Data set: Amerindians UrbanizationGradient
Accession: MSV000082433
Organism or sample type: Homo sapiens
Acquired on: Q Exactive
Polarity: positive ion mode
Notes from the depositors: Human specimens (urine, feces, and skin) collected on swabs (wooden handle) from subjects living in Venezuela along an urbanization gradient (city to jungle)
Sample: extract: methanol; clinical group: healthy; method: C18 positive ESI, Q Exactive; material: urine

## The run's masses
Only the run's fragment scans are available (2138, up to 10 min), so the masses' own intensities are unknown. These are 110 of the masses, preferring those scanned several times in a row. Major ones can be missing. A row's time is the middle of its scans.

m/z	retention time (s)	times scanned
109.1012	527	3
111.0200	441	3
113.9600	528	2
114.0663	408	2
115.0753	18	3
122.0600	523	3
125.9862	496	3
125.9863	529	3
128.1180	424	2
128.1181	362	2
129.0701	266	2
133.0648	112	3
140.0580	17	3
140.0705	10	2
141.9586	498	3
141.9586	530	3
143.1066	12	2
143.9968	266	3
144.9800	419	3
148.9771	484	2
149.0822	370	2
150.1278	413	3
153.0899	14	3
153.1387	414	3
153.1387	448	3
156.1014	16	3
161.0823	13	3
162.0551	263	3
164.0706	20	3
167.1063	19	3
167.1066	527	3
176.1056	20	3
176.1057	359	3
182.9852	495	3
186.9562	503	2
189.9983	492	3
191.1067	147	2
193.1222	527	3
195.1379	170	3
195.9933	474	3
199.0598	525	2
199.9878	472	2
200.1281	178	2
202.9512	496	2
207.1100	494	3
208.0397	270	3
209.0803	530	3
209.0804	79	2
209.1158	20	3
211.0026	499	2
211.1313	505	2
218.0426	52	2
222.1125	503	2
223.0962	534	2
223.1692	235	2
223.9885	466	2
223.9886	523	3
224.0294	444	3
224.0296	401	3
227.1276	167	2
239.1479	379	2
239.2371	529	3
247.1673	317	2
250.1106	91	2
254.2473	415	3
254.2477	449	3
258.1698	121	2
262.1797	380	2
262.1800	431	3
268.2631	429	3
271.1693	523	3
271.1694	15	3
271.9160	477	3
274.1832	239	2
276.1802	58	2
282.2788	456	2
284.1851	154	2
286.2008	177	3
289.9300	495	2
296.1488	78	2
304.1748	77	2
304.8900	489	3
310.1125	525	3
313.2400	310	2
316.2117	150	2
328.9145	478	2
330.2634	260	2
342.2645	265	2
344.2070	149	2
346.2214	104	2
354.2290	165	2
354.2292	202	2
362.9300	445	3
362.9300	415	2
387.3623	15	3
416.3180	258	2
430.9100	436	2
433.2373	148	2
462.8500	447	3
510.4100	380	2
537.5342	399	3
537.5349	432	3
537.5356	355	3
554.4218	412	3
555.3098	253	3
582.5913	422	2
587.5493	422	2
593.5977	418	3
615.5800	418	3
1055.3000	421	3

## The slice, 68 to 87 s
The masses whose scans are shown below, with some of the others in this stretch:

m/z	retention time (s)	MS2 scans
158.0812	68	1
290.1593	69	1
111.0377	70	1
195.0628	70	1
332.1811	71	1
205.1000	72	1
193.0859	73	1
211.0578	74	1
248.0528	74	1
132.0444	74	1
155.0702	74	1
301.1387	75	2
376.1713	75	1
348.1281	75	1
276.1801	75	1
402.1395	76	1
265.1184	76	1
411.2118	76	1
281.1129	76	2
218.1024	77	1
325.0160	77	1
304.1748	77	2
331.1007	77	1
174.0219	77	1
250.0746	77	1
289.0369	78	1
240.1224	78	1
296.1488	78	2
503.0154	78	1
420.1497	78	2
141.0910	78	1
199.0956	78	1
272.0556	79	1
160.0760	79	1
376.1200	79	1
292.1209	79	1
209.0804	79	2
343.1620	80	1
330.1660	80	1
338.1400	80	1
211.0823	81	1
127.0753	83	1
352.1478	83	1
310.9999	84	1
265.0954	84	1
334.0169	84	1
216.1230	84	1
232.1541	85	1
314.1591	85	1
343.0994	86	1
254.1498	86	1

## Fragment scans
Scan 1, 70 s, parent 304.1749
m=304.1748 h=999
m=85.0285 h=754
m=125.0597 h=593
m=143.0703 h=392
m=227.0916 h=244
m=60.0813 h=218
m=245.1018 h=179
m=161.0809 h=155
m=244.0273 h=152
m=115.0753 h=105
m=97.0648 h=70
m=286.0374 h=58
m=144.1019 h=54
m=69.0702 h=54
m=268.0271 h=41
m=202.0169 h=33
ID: CAR 7:1;O2, C14H25NO6, [M+H]+; acylcarnitine by its class-specific fragments. Only the carbons, unsaturation and extra oxygens of the chain are known.
Peak assignments:
  304.1748: C14H26NO6+ (precursor)
  245.1018: C11H17O6+ (loss of C3H9N)
  227.0916: C11H15O5+
  161.0809: C7H13O4+
  144.1019: C7H14NO2+
  143.0703: C7H11O3+
  125.0597: C7H9O2+
  115.0753: C6H11O2+
  97.0648: C6H9O+
  85.0285: C4H5O2+
  69.0702: C5H9+
  60.0813: C3H10N+

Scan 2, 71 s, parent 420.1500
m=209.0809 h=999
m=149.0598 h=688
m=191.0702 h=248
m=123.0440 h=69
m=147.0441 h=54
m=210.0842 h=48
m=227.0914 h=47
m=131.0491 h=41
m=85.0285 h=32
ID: Likely formula C17H22O11 ([M+NH4]+, ion C17H26NO11+).
Peak assignments:
  227.0914: C11H15O5+
  209.0809: C11H13O4+
  191.0702: C11H11O3+
  149.0598: C9H9O2+
  147.0441: C9H7O2+
  131.0491: C9H7O+
  123.0440: C7H7O2+
Structure candidates for C17H22O11 [M+NH4]+, most likely first:
  O=C(CCC(O)Cc1ccc(O)c(O)c1)OC1OC(C(=O)O)C(O)C(O)C1O: 18%
  O=C(CCC(O)Cc1cc(O)cc(O)c1)OC1OC(C(=O)O)C(O)C(O)C1O: 4%
  other: 78%

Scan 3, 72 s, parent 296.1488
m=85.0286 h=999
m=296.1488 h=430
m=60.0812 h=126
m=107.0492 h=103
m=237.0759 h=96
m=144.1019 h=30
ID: The ion is C15H22NO5+.
Peak assignments:
  296.1488: C15H22NO5+ (precursor)
  237.0759: C12H13O5+ (loss of C3H9N)
  107.0492: C7H7O+
  85.0286: C4H5O2+
  60.0812: C3H10N+
Structure candidates for C15H21NO5 [M+H]+, most likely first:
  4-hydroxyphenylacetoylcarnitine, C[N+](C)(C)CC(CC(=O)[O-])OC(=O)Cc1ccc(O)cc1: 28%
  C[N+](C)(C)CC(CC(=O)[O-])OC(=O)Cc1cccc(O)c1 (in silico): 3%
  other: 69%

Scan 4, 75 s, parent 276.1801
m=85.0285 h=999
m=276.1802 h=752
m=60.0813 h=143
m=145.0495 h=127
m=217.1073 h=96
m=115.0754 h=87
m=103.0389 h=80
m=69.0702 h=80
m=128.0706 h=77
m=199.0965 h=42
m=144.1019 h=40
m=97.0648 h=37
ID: Fragments are those of a acylcarnitine. Mass fits CAR 6:0;O, C13H25NO5, as [M+H]+.
Peak assignments:
  276.1802: C13H26NO5+ (precursor)
  217.1073: C10H17O5+ (loss of C3H9N)
  199.0965: C10H15O4+
  145.0495: C6H9O4+
  128.0706: C6H10NO2+
  115.0754: C6H11O2+
  103.0389: C4H7O3+
  85.0285: C4H5O2+
  69.0702: C5H9+
  60.0813: C3H10N+

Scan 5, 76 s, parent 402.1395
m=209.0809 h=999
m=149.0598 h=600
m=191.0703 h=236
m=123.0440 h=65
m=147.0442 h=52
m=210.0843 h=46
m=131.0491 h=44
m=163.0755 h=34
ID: Likely formula C17H20O10 ([M+NH4]+, ion C17H24NO10+).
Peak assignments:
  209.0809: C11H13O4+
  191.0703: C11H11O3+
  149.0598: C9H9O2+
  147.0442: C9H7O2+
  131.0491: C9H7O+
  123.0440: C7H7O2+
Structure candidates for C17H20O10 [M+NH4]+, most likely first:
  O=C1CCC(Cc2ccc(O)c(OC3OC(C(=O)O)C(O)C(O)C3O)c2)O1: 18%
  O=C1CCC(Cc2ccc(OC3OC(C(=O)O)C(O)C(O)C3O)c(O)c2)O1: 10%
  other: 72%

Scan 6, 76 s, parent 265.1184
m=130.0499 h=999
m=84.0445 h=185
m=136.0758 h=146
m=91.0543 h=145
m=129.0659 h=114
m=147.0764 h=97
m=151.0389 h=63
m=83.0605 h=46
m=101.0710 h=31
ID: [M+H]+, C13H16N2O4, NC(=O)CCC(NC(=O)Cc1ccccc1)C(=O)O, Phenylacetylglutamine [level 2] A positional isomer or stereoisomer could give the same spectrum.
Peak assignments:
  147.0764: C5H11N2O3+ from *NC(CCC(N)=O)C(=O)O
  136.0758: C8H10NO+ from *NC(=O)Cc1ccccc1
  130.0499: C5H8NO3+ from *C(CCC(N)=O)C(=O)O
  129.0659: C5H9N2O2+
  101.0710: C4H9N2O+
  91.0543: C7H7+ benzyl/tropylium
  84.0445: C4H6NO+
  83.0605: C4H7N2+

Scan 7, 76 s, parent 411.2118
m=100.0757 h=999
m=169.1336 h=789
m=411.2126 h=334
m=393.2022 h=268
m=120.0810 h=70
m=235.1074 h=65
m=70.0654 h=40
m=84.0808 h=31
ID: Candidate ion formulas, none certain: C20H31N2O7+, score 0.74. If right, neutral C20H30N2O7, [M+H]+. If C20H31N2O7+: fragments: 393.2022 C20H29N2O6+, 235.1074 C12H15N2O3+, 169.1336 C9H17N2O+, 120.0810 C8H10N+, 100.0757 C5H10NO+, 70.0654 C4H8N+. Neutral losses: H2O to 393.2022.

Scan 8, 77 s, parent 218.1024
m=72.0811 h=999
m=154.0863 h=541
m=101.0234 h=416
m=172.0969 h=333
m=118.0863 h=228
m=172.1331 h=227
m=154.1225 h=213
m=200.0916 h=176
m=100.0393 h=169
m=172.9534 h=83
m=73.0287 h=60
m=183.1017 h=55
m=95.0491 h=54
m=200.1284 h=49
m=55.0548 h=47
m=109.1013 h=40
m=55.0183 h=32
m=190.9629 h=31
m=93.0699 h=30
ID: [M+H]+ of C9H15NO5; best candidate, uncertain: 2-(3-carboxypropanoylamino)-3-methylbutanoic acid, CC(C)C(NC(=O)CCC(=O)O)C(=O)O.
Peak assignments:
  200.0916: C9H14NO4+ (loss of H2O)
  172.0969: C8H14NO3+ (loss of CH2O2)
  154.0863: C8H12NO2+ (loss of CH2O2 + H2O)
  118.0863: C5H12NO2+
  109.1013: C8H13+
  101.0234: C4H5O3+
  100.0393: C4H6NO2+
  95.0491: C6H7O+
  73.0287: C3H5O2+
  72.0811: C4H10N+
  55.0548: C4H7+
Structure candidates for C9H15NO5 [M+H]+, most likely first:
  2-(3-carboxypropanoylamino)-3-methylbutanoic acid, CC(C)C(NC(=O)CCC(=O)O)C(=O)O: 68%
  N-(3-carboxypropanoyl)-norvaline, CCCC(NC(=O)CCC(=O)O)C(=O)O: 4%
  other: 28%

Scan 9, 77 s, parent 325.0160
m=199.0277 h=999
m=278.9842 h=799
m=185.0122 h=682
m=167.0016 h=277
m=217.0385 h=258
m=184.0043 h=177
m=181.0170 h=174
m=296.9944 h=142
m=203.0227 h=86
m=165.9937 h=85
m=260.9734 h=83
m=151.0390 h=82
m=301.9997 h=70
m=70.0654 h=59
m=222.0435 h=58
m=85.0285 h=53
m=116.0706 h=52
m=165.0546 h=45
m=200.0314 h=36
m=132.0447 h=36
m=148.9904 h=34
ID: Likely metal adduct ion.

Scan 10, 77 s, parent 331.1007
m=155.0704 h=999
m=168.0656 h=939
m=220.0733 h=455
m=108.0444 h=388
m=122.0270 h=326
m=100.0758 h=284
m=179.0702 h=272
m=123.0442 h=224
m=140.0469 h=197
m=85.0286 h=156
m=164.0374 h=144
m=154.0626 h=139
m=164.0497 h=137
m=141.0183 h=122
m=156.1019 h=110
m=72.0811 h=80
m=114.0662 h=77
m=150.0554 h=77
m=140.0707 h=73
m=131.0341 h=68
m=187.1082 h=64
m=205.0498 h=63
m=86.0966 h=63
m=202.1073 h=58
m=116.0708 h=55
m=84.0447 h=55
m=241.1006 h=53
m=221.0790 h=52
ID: Best ion formula, uncertain: C12H20NaO9+. The call may need more than this one scan. Some main peaks are unassigned, so the spectrum may be mixed.

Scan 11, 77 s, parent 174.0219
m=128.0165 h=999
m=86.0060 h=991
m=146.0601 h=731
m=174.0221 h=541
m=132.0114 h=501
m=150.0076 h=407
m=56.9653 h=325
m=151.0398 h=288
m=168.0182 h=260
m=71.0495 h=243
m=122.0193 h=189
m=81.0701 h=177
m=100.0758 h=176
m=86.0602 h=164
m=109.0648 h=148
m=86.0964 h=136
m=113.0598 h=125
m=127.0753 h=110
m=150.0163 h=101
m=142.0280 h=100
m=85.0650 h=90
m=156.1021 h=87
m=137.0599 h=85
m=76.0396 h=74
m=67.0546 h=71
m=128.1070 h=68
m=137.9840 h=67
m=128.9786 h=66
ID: Likely formula C6H7NO3S ([M+H]+, ion C6H8NO3S+).

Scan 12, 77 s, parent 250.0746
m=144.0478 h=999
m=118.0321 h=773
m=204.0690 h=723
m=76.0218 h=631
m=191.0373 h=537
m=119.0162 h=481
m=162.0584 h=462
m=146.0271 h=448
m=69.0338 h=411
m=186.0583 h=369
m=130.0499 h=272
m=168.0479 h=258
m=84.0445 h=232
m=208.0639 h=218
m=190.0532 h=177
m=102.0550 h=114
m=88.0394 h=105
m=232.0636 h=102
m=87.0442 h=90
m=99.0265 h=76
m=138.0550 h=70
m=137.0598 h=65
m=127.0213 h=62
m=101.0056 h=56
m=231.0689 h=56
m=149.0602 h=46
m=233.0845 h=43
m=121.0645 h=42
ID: Likely formula C9H15NO5S ([M+H]+, ion C9H16NO5S+).
Peak assignments:
  232.0636: C9H14NO4S+ (loss of H2O)
  208.0639: C7H14NO4S+ (loss of C2H2O)
  204.0690: C8H14NO3S+ (loss of CH2O2)
  191.0373: C7H11O4S+ (loss of C2H5NO)
  190.0532: C7H12NO3S+ (loss of C2H4O2)
  186.0583: C8H12NO2S+ (loss of CH2O2 + H2O)
  168.0479: C8H10NOS+
  162.0584: C6H12NO2S+ (loss of C3H4O3)
  149.0602: C9H9O2+
  146.0271: C5H8NO2S+
  144.0478: C6H10NOS+
  138.0550: C7H8NO2+
  137.0598: C8H9O2+
  130.0499: C5H8NO3+
  127.0213: C6H7OS+
  121.0645: C8H9O+
  119.0162: C4H7O2S+
  118.0321: C4H8NOS+
  102.0550: C4H8NO2+
  101.0056: C4H5OS+
  99.0265: C5H7S+
  88.0394: C3H6NO2+
  87.0442: C4H7O2+
  84.0445: C4H6NO+
  76.0218: C2H6NS+
  69.0338: C4H5O+
Structure candidates for C9H15NO5S [M+H]+, most likely first:
  CC(=O)NC(CSCC(C)C(=O)O)C(=O)O: 35%
  3-[(2R)-2-acetamido-2-carboxyethyl]sulfanylbutanoic acid, CC(=O)NC(CSC(C)CC(=O)O)C(=O)O: 26%
  other: 39%

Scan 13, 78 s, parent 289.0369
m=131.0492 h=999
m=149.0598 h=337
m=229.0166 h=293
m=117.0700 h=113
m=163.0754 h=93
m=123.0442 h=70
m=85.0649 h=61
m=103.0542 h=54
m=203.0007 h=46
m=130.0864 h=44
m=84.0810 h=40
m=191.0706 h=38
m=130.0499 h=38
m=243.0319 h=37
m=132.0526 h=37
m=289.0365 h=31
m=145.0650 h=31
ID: Likely formula C11H12O7S ([M+H]+, ion C11H13O7S+).
Peak assignments:
  289.0365: C11H13O7S+ (precursor)
  229.0166: C9H9O5S+ (loss of C2H4O2)
  203.0007: C7H7O5S+ (loss of C4H6O2)
  163.0754: C10H11O2+
  149.0598: C9H9O2+
  131.0492: C9H7O+
  123.0442: C7H7O2+
  117.0700: C9H9+
  103.0542: C8H7+
  85.0649: C5H9O+
Structure candidates, most likely first:
  O=C1CCC(Cc2ccc(O)c(OS(=O)(=O)O)c2)O1 as [M+H]+: 5%
  O=C1CCC(Cc2ccc(OS(=O)(=O)O)c(O)c2)O1 as [M+H]+: 3%
  4-hydroxy-5-(4-hydroxy-3-sulfooxyphenyl)pentanoic acid, O=C(O)CCC(O)Cc1ccc(O)c(OS(=O)(=O)O)c1 as [M+H-H2O]+: 3%
  other: 89%

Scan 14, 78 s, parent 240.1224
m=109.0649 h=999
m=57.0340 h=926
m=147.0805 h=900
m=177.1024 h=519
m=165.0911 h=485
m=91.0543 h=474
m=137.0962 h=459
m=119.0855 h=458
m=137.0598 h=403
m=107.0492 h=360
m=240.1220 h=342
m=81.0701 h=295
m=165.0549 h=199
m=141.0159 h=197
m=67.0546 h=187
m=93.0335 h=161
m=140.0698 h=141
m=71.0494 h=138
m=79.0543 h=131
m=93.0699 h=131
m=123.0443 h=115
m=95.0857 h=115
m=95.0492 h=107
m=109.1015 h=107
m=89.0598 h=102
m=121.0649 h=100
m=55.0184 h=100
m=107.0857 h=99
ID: The ion is C12H18NO4+.
Peak assignments:
  240.1220: C12H18NO4+ (precursor)
  165.0911: C10H13O2+ (loss of C2H5NO2)
  165.0549: C9H9O3+ (loss of C3H9NO)
  147.0805: C10H11O+ (loss of C2H7NO3)
  140.0698: C7H10NO2+
  137.0962: C9H13O+
  137.0598: C8H9O2+
  123.0443: C7H7O2+
  121.0649: C8H9O+
  119.0855: C9H11+
  109.1015: C8H13+
  109.0649: C7H9O+
  107.0857: C8H11+
  107.0492: C7H7O+
  95.0857: C7H11+
  95.0492: C6H7O+
  93.0699: C7H9+
  93.0335: C6H5O+
  91.0543: C7H7+
  89.0598: C4H9O2+
  81.0701: C6H9+
  79.0543: C6H7+
  71.0494: C4H7O+
  67.0546: C5H7+
  57.0340: C3H5O+
  55.0184: C3H3O+

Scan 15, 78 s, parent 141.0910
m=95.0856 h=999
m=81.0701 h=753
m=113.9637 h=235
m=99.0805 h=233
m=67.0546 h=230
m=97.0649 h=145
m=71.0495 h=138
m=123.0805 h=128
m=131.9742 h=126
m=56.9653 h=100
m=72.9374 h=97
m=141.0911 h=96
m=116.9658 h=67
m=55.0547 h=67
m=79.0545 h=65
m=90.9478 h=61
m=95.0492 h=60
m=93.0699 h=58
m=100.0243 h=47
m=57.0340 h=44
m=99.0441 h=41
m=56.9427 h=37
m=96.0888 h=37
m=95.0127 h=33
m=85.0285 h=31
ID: The ion is C8H13O2+.
Peak assignments:
  141.0911: C8H13O2+ (precursor)
  123.0805: C8H11O+ (loss of H2O)
  99.0805: C6H11O+ (loss of C2H2O)
  99.0441: C5H7O2+ (loss of C3H6)
  97.0649: C6H9O+ (loss of C2H4O)
  95.0856: C7H11+ (loss of CH2O2)
  95.0492: C6H7O+ (loss of C2H6O)
  93.0699: C7H9+ (loss of CH4O2)
  81.0701: C6H9+ (loss of C2H4O2)
  79.0545: C6H7+ (loss of C2H6O2)
  71.0495: C4H7O+ (loss of C4H6O)
  67.0546: C5H7+ (loss of C3H6O2)
  57.0340: C3H5O+ (loss of C5H8O)
  55.0547: C4H7+ (loss of C4H6O2)

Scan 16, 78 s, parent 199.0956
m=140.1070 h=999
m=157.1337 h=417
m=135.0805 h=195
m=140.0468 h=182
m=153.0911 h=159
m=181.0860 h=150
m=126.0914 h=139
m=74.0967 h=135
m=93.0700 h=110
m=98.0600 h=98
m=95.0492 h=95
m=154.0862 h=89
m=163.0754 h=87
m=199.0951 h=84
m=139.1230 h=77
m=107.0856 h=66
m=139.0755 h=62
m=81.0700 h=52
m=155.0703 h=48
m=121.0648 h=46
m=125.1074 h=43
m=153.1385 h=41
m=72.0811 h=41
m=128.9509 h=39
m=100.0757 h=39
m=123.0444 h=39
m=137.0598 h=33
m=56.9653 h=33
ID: Best ion formula, uncertain: C10H15O4+. Some main peaks are unassigned, so the spectrum may be mixed.

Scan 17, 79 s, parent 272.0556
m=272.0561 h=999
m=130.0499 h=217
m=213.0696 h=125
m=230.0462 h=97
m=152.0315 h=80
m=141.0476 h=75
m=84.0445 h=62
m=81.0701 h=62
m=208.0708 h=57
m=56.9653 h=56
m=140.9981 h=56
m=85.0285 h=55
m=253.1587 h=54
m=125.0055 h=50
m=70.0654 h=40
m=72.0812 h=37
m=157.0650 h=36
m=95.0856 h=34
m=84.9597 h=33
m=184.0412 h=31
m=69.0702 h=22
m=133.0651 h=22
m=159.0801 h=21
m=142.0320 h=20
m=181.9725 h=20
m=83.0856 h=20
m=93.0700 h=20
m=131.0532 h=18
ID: Appears at about the same time as scan 12, and together they fit one molecule, C9H15NO5S, as [M+H]+ there and [M+Na]+ here. So this ion is probably C9H15NNaO5S+.
Peak assignments:
  272.0561: C9H15NNaO5S+ (precursor)
  230.0462: C7H13NNaO4S+ (loss of C2H2O)
  184.0412: C6H11NNaO2S+ (loss of C3H4O3)
  157.0650: C6H14NaOS+
  152.0315: C5H7NNaO3+
  142.0320: C6H8NOS+
  140.9981: C4H6NaO2S+
  133.0651: C9H9O+
  130.0499: C5H8NO3+
  125.0055: C6H5OS+
  95.0856: C7H11+
  93.0700: C7H9+
  85.0285: C4H5O2+
  84.0445: C4H6NO+
  83.0856: C6H11+
  81.0701: C6H9+
  72.0812: C4H10N+
  70.0654: C4H8N+
  69.0702: C5H9+

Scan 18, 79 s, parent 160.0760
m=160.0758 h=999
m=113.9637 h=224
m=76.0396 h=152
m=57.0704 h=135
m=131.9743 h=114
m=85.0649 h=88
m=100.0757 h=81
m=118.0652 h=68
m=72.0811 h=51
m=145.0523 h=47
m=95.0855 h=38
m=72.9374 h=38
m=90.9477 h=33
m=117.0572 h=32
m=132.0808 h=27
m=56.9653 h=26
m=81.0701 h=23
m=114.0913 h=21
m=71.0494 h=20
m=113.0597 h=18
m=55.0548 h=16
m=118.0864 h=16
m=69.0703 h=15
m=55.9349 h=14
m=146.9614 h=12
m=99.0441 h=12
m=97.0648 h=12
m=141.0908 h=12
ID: Best ion formula, uncertain: C10H10NO+. The call may need more than this one scan.

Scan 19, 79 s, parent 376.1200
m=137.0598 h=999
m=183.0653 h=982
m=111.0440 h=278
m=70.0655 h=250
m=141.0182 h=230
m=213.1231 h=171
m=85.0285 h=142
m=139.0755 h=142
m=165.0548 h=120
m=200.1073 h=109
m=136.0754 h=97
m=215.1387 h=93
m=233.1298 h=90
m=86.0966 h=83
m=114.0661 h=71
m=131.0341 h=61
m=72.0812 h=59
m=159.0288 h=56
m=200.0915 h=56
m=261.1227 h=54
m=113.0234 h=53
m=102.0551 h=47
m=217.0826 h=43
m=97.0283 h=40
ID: By mass alone: 113.0234 C5H5O3+, 86.0966 C5H12N+, 85.0285 C4H5O2+, 72.0812 C4H10N+, 70.0655 C4H8N+.

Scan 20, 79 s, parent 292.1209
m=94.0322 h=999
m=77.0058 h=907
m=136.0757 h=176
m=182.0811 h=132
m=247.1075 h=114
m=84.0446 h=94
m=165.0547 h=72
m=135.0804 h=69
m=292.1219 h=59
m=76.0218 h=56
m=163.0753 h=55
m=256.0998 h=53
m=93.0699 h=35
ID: Candidate ion formulas, none certain: C12H22NO5S+, score 0.67. If right, neutral C12H21NO5S, [M+H]+. If C12H22NO5S+: fragment formulas: 256.0998 C12H18NO3S+, 182.0811 C9H12NO3+, 165.0547 C9H9O3+, 163.0753 C10H11O2+, 136.0757 C8H10NO+, 135.0804 C9H11O+, 94.0322 C2H8NOS+, 84.0446 C4H6NO+, 77.0058 C2H5OS+, 76.0218 C2H6NS+.

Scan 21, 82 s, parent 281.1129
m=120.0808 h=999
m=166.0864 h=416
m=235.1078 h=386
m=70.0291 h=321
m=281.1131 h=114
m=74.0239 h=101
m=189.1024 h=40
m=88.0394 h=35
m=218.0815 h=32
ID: [M+H]+ of C13H16N2O5; best candidate, uncertain: beta-aspartyl-phenylalanine, NC(CC(=O)NC(Cc1ccccc1)C(=O)O)C(=O)O.
Peak assignments:
  281.1131: C13H17N2O5+ (precursor)
  235.1078: C12H15N2O3+ (loss of CH2O2)
  189.1024: C11H13N2O+ (loss of C2H4O4)
  166.0864: C9H12NO2+
  120.0808: C8H10N+
  74.0239: C2H4NO2+
  70.0291: C3H4NO+
Structure candidates for C13H16N2O5 [M+H]+, most likely first:
  beta-aspartyl-phenylalanine, NC(CC(=O)NC(Cc1ccccc1)C(=O)O)C(=O)O: 62%
  Asp-Phe, NC(CC(=O)O)C(=O)NC(Cc1ccccc1)C(=O)O: 5%
  other: 33%

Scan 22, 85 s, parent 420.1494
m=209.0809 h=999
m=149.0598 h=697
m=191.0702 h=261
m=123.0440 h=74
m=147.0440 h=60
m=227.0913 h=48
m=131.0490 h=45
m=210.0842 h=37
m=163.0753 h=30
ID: Likely formula C17H22O11 ([M+NH4]+, ion C17H26NO11+).
Peak assignments:
  227.0913: C11H15O5+
  209.0809: C11H13O4+
  191.0702: C11H11O3+
  149.0598: C9H9O2+
  147.0440: C9H7O2+
  131.0490: C9H7O+
  123.0440: C7H7O2+
Structure candidates for C17H22O11 [M+NH4]+, most likely first:
  O=C(CCC(O)Cc1ccc(O)c(O)c1)OC1OC(C(=O)O)C(O)C(O)C1O: 18%
  O=C(CCC(O)Cc1cc(O)cc(O)c1)OC1OC(C(=O)O)C(O)C(O)C1O: 4%
  other: 78%

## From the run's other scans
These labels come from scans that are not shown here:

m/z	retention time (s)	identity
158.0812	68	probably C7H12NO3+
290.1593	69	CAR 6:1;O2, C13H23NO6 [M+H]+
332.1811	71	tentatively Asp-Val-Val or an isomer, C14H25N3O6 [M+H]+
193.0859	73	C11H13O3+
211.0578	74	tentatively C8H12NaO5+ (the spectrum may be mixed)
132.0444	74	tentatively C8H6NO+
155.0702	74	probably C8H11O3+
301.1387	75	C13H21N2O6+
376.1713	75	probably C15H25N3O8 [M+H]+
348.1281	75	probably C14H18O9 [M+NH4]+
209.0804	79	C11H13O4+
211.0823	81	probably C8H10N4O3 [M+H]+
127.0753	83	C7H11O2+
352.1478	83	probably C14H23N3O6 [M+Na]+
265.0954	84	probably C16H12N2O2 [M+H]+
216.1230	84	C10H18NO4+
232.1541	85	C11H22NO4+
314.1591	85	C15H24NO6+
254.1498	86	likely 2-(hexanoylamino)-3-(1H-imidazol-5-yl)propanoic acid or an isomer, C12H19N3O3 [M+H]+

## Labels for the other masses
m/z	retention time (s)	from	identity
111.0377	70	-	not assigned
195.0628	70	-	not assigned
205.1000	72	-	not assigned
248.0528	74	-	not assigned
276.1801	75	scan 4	CAR 6:0;O, C13H25NO5 [M+H]+
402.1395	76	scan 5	probably C17H20O10 [M+NH4]+
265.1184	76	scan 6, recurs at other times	putatively Phenylacetylglutamine, C13H16N2O4 [M+H]+ (perhaps background, or a peak's tail)
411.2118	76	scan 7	not assigned
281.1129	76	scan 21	tentatively beta-aspartyl-phenylalanine, C13H16N2O5 [M+H]+
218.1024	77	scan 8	tentatively 2-(3-carboxypropanoylamino)-3-methylbutanoic acid, C9H15NO5 [M+H]+
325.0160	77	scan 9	probably a metal adduct ion
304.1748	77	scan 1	CAR 7:1;O2, C14H25NO6 [M+H]+
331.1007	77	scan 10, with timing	tentatively C12H20NaO9+ (the spectrum may be mixed), though it may just be [M+H]+ of the molecule that gives 348.1281 (C14H18O9)
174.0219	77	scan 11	probably C6H7NO3S [M+H]+
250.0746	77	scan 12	probably C9H15NO5S [M+H]+
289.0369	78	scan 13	probably C11H12O7S [M+H]+
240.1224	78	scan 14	C12H18NO4+
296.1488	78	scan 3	C15H22NO5+
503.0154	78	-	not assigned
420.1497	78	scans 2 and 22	probably C17H22O11 [M+NH4]+
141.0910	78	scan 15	C8H13O2+
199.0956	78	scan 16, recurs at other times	tentatively C10H15O4+ (the spectrum may be mixed) (perhaps background, or a peak's tail)
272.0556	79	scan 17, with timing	probably [M+Na]+ of the molecule that gives 250.0746 (C9H15NO5S)
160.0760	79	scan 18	tentatively C10H10NO+
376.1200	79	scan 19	not assigned
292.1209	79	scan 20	not assigned
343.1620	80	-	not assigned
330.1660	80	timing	probably [M+H]+ of the molecule that gives 352.1478 (C14H23N3O6)
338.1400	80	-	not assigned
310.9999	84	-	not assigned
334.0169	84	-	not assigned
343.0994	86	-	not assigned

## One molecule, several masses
- At 77 s, 2 masses probably come from one molecule, C9H15NO5S: 250.0746 [M+H]+ and 272.0556 [M+Na]+.
- At 83 s, 2 masses probably come from one molecule, C14H23N3O6: 352.1478 [M+Na]+ and 330.1660 [M+H]+.